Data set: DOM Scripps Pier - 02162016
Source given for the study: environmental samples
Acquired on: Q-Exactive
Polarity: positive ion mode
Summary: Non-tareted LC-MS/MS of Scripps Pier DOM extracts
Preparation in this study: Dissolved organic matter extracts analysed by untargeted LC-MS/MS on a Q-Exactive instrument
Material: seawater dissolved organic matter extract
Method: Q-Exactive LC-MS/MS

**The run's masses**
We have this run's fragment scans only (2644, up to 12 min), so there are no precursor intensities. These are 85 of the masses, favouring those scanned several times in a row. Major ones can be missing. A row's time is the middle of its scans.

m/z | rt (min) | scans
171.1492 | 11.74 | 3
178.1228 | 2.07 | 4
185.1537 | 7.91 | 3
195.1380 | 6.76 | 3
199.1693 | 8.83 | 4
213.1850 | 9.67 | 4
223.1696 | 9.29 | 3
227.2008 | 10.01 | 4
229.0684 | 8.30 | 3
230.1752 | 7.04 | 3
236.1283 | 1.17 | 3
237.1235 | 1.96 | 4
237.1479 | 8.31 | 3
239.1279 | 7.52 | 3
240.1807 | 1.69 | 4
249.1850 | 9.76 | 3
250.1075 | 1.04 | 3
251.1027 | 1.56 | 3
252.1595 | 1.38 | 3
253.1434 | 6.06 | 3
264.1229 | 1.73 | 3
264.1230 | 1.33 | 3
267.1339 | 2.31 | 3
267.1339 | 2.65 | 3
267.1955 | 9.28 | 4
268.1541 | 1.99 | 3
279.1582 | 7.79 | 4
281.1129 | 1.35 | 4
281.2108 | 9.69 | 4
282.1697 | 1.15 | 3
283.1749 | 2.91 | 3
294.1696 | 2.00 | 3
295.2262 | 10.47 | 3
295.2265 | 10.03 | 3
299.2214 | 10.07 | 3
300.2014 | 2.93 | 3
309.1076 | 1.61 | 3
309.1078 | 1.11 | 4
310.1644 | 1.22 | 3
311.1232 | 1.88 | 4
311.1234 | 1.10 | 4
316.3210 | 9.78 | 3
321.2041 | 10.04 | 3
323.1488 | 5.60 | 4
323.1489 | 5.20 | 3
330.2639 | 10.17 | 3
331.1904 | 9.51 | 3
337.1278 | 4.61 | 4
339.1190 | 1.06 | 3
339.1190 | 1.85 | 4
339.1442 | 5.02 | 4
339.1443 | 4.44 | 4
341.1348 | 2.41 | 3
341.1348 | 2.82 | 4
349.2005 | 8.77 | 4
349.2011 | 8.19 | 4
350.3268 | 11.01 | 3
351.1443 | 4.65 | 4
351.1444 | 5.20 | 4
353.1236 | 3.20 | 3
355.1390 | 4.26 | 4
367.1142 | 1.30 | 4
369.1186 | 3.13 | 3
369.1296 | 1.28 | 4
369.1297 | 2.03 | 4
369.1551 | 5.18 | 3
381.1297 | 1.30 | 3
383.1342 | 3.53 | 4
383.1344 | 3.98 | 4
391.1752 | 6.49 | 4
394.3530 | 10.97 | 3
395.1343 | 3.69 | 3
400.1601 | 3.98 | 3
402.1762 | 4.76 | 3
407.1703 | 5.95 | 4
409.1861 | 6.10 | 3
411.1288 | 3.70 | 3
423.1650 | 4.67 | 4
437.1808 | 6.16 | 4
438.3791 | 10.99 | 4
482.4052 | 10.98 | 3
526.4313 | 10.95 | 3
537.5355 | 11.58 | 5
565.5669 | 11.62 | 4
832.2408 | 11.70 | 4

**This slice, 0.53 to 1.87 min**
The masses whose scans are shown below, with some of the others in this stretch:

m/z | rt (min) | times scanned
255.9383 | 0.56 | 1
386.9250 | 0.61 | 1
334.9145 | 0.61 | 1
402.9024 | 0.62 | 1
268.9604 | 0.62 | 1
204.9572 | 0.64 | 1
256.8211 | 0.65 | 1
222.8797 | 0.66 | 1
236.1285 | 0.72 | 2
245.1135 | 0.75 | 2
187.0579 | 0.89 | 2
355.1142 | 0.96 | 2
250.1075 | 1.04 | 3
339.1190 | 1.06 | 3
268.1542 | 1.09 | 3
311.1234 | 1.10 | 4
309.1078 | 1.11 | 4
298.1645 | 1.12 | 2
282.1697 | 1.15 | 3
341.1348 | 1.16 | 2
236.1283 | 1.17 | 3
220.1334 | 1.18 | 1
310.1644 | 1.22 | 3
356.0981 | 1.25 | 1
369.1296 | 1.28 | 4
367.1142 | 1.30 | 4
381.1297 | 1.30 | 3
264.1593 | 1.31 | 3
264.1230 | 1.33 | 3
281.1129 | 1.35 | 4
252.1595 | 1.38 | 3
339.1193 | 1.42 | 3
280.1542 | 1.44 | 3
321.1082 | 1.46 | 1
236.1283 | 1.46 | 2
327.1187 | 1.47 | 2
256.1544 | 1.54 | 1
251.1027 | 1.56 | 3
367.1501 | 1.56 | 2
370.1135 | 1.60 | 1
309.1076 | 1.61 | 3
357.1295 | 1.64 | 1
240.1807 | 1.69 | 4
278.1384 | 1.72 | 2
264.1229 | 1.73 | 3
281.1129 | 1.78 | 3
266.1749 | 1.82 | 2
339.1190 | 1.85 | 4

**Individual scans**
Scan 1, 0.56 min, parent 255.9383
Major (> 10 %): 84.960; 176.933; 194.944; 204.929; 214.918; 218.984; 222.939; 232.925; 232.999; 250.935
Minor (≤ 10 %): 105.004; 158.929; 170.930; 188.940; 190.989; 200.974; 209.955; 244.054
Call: Likely inorganic or metal-containing ion. Confidence 0.80.

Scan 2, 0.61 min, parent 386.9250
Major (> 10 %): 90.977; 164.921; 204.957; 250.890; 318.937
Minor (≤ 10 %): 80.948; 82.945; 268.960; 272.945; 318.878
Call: Likely inorganic or metal-containing ion. Confidence 0.80.

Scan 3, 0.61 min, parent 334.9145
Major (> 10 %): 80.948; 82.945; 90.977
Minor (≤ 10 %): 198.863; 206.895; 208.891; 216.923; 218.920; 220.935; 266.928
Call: Likely inorganic or metal-containing ion. Confidence 0.80.

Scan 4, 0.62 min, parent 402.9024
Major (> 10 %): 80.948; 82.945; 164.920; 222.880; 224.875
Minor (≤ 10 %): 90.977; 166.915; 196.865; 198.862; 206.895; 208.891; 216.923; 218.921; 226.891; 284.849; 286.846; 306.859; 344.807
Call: Likely inorganic or metal-containing ion. A better scan would help confirm this. Confidence 0.78.

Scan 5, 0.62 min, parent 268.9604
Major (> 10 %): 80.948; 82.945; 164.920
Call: Likely inorganic or metal-containing ion. Confidence 0.80.

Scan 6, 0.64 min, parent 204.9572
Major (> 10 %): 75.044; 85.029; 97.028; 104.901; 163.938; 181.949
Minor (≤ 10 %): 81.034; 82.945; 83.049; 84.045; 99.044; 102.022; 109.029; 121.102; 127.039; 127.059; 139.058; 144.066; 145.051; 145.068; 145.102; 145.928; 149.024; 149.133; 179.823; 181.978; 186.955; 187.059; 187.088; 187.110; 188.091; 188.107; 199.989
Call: Likely inorganic or metal-containing ion. A better scan would help confirm this. Confidence 0.78.

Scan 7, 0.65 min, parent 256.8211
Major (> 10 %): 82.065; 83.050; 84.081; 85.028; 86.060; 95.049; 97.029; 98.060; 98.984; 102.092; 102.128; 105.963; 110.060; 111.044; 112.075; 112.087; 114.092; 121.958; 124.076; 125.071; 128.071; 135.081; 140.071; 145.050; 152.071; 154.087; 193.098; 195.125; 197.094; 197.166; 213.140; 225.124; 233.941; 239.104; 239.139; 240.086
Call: No annotation.

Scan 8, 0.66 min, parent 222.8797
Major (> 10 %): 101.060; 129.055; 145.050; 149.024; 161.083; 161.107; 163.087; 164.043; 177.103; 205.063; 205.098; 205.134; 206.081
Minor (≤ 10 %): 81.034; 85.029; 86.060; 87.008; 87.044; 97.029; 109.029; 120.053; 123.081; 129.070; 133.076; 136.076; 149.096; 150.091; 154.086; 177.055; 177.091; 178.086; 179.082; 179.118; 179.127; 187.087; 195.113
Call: Not annotated.

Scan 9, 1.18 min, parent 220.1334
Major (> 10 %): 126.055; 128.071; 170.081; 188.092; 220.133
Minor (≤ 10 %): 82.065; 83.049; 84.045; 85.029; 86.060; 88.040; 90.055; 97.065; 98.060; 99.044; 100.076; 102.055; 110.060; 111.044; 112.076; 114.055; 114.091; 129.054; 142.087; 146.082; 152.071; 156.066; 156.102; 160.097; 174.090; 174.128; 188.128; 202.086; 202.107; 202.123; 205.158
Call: C13H18NO2+; most likely C13H17NO2 as [M+H]+. No structure assigned. Confidence 0.79.
Peak assignments: 82.065 C5H8N+ | 83.049 C5H7O+ | 84.045 C4H6NO+ | 85.029 C4H5O2+ | 86.060 C4H8NO+ | 98.060 C5H8NO+ | 100.076 C5H10NO+ | 102.055 C4H8NO2+ | 110.060 C6H8NO+ | 111.044 C6H7O2+ | 112.076 C6H10NO+ | 114.055 C5H8NO2+ | 126.055 C6H8NO2+ (C7H10 lost) | 128.071 C6H10NO2+ (C7H8 lost) | 142.087 C7H12NO2+ (C6H6 lost) | 152.071 C8H10NO2+ (C5H8 lost) | 156.102 C8H14NO2+ (C5H4 lost) | 202.123 C13H16NO+ (H2O lost) | 220.133 precursor

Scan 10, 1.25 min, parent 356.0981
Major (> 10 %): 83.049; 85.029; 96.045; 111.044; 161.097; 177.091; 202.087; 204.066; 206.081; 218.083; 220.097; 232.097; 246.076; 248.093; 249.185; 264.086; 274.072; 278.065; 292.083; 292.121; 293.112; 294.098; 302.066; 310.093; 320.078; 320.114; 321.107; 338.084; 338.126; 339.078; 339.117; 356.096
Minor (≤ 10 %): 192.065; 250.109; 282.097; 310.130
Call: Ion formula probably C15H18NO9+.

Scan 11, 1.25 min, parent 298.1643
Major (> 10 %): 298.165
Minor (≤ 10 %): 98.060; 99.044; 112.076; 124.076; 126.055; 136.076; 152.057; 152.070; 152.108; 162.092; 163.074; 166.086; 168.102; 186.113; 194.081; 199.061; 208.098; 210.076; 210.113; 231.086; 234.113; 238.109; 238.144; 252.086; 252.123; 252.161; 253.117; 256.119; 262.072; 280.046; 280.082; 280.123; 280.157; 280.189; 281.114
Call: Probably not a sample metabolite as such: calcium adduct ion, CaC9H28N3O5+. Confidence 0.60.

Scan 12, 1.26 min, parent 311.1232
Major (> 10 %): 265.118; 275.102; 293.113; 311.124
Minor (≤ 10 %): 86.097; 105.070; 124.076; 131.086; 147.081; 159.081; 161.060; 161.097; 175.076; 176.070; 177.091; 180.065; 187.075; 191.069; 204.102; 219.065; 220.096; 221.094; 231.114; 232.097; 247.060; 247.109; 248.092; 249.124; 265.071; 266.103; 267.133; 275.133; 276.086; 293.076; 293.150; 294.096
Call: C14H19N2O6+; most likely C14H18N2O6 as [M+H]+. No structure assigned. Confidence 0.84.
Peak assignments: 86.097 C5H12N+ | 105.070 C8H9+ | 124.076 C7H10NO+ | 131.086 C10H11+ | 147.081 C10H11O+ | 159.081 C11H11O+ | 161.060 C10H9O2+ | 161.097 C11H13O+ | 175.076 C11H11O2+ | 176.070 C10H10NO2+ | 177.091 C11H13O2+ | 180.065 C9H10NO3+ | 187.075 C12H11O2+ | 204.102 C12H14NO2+ | 219.065 C12H11O4+ (C2H8N2O2 lost) | 220.096 C12H14NO3+ (C2H5NO3 lost) | 231.114 C13H15N2O2+ (CH4O4 lost) | 232.097 C13H14NO3+ (CH5NO3 lost) | 247.060 C13H11O5+ | 248.092 C13H14NO4+ (CH5NO2 lost) | 249.124 C13H17N2O3+ (CH2O3 lost) | 265.071 C13H13O6+ (CH6N2 lost) | 265.118 C13H17N2O4+ (CH2O2 lost) | 266.103 C13H16NO5+ (CH3NO lost) | 276.086 C14H14NO5+ (H2O + NH3 lost) | 293.113 C14H17N2O5+ (H2O lost) | 311.124 precursor

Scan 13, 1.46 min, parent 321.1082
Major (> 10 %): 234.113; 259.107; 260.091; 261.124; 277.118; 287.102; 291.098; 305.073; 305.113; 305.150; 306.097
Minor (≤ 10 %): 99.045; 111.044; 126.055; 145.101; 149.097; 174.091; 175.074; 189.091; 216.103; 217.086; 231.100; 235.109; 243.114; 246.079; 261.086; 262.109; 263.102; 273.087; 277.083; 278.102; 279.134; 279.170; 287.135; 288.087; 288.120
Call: Composition C15H17N2O6+; not identified further. Another ion of the same compound would help confirm this.

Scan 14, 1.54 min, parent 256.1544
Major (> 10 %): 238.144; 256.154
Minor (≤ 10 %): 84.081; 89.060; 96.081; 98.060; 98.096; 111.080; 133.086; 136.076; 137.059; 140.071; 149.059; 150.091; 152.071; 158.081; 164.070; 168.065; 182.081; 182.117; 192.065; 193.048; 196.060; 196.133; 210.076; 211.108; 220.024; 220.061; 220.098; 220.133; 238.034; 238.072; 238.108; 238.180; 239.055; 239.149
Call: Ion formula probably C13H22NO4+. Confidence 0.72.
Peak assignments: 84.081 C5H10N+ | 89.060 C4H9O2+ | 96.081 C6H10N+ | 98.060 C5H8NO+ | 98.096 C6H12N+ | 111.080 C7H11O+ | 133.086 C6H13O3+ | 136.076 C8H10NO+ | 137.059 C8H9O2+ | 140.071 C7H10NO2+ | 150.091 C9H12NO+ | 152.071 C8H10NO2+ | 158.081 C7H12NO3+ (C6H10O lost) | 182.081 C9H12NO3+ (C4H10O lost) | 182.117 C10H16NO2+ (C3H6O2 lost) | 196.133 C11H18NO2+ (C2H4O2 lost) | 220.133 C13H18NO2+ (2 H2O lost) | 238.144 C13H20NO3+ (H2O lost) | 256.154 precursor

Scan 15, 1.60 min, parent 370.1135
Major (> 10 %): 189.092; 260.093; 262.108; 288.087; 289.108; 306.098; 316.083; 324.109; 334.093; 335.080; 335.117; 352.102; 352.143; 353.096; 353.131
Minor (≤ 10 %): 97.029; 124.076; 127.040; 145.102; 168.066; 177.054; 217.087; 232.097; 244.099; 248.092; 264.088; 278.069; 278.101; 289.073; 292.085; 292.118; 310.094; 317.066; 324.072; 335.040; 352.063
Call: Precursor loses 2 H2O to 334.093, CH2O2 to 324.109, CH2O2 + H2O to 306.098. Fragments with one fitting formula: 168.066 C8H10NO3+, 145.102 C11H13+, 127.040 C6H7O3+, 124.076 C7H10NO+, 97.029 C5H5O2+.

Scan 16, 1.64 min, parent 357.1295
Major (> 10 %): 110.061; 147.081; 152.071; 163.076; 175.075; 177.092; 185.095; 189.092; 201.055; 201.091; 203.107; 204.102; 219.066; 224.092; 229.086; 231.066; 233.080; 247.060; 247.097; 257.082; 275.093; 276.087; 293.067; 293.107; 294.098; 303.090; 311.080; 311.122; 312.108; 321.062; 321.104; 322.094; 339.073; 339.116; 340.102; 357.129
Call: Ion formula probably C15H21N2O8+. Confidence 0.65.
Peak assignments: 110.061 C6H8NO+ | 147.081 C10H11O+ | 152.071 C8H10NO2+ | 163.076 C10H11O2+ | 175.075 C11H11O2+ | 177.092 C11H13O2+ | 189.092 C12H13O2+ | 201.055 C12H9O3+ | 201.091 C13H13O2+ | 203.107 C13H15O2+ | 204.102 C12H14NO2+ | 219.066 C12H11O4+ | 224.092 C11H14NO4+ | 229.086 C14H13O3+ | 231.066 C13H11O4+ | 233.080 C13H13O4+ | 247.060 C13H11O5+ | 247.097 C14H15O4+ | 276.087 C14H14NO5+ | 293.067 C14H13O7+ | 294.098 C14H16NO6+ (CH5NO2 lost) | 312.108 C14H18NO7+ (CH3NO lost) | 322.094 C15H16NO7+ (H2O + NH3 lost) | 340.102 C15H18NO8+ (NH3 lost) | 357.129 precursor

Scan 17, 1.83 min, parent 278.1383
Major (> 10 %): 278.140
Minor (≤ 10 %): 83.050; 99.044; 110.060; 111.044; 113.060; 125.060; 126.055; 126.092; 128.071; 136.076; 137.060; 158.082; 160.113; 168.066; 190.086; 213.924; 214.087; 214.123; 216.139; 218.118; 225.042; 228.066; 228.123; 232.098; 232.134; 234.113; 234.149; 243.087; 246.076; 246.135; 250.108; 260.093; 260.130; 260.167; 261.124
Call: Composition C15H20NO4+; not identified further. Confidence 0.94.
Peak assignments: 83.050 C5H7O+ | 99.044 C5H7O2+ | 110.060 C6H8NO+ | 111.044 C6H7O2+ | 113.060 C6H9O2+ | 125.060 C7H9O2+ | 126.055 C6H8NO2+ | 126.092 C7H12NO+ | 128.071 C6H10NO2+ | 136.076 C8H10NO+ | 137.060 C8H9O2+ | 158.082 C7H12NO3+ | 168.066 C8H10NO3+ | 190.086 C11H12NO2+ (C4H8O2 lost) | 214.087 C13H12NO2+ | 214.123 C14H16NO+ (CH2O2 + H2O lost) | 216.139 C14H18NO+ (CH2O3 lost) | 218.118 C13H16NO2+ (C2H4O2 lost) | 228.123 C11H18NO4+ (C4H2 lost) | 232.098 C13H14NO3+ (C2H6O lost) | 232.134 C14H18NO2+ (CH2O2 lost) | 234.113 C13H16NO3+ (C2H4O lost) | 234.149 C14H20NO2+ (CO2 lost) | 250.108 C13H16NO4+ (C2H4 lost) | 278.140 precursor

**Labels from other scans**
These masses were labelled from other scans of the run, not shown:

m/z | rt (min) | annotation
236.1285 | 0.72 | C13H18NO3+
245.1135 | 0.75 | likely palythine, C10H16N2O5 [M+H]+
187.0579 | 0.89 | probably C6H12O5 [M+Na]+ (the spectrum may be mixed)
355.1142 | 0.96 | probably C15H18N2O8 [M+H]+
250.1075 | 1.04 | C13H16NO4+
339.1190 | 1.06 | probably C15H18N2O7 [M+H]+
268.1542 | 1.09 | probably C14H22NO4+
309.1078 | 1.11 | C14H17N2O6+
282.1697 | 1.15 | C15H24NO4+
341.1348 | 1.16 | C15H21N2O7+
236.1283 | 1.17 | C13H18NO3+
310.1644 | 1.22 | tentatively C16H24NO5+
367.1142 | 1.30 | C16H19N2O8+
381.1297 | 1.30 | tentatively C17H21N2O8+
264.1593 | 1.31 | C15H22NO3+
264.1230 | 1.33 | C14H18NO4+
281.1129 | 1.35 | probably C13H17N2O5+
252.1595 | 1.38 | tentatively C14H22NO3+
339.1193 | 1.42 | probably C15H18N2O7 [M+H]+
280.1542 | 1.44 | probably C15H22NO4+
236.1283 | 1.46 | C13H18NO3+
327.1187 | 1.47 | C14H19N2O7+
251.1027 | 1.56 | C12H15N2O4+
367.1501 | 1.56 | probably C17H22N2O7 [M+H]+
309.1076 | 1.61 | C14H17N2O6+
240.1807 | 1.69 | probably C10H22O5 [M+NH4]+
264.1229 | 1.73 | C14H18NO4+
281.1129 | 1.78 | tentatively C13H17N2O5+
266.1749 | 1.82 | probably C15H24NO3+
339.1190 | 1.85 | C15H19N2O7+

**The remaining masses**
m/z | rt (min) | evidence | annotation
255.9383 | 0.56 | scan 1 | probably an inorganic or metal-containing ion
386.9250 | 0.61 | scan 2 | probably an inorganic or metal-containing ion
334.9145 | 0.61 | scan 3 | probably an inorganic or metal-containing ion
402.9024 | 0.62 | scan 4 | probably an inorganic or metal-containing ion
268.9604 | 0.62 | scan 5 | probably an inorganic or metal-containing ion
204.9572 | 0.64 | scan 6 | probably an inorganic or metal-containing ion
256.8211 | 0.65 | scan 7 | not assigned
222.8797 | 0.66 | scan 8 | not assigned
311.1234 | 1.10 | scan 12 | probably C14H18N2O6 [M+H]+
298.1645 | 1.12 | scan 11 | probably a calcium adduct ion
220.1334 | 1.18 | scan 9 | probably C13H17NO2 [M+H]+
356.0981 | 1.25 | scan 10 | tentatively C15H18NO9+
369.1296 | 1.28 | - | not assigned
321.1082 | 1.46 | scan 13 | probably C15H17N2O6+
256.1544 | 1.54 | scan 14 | tentatively C13H22NO4+
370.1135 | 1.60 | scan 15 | not assigned
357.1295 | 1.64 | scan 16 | tentatively C15H21N2O8+
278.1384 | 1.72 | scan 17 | C15H20NO4+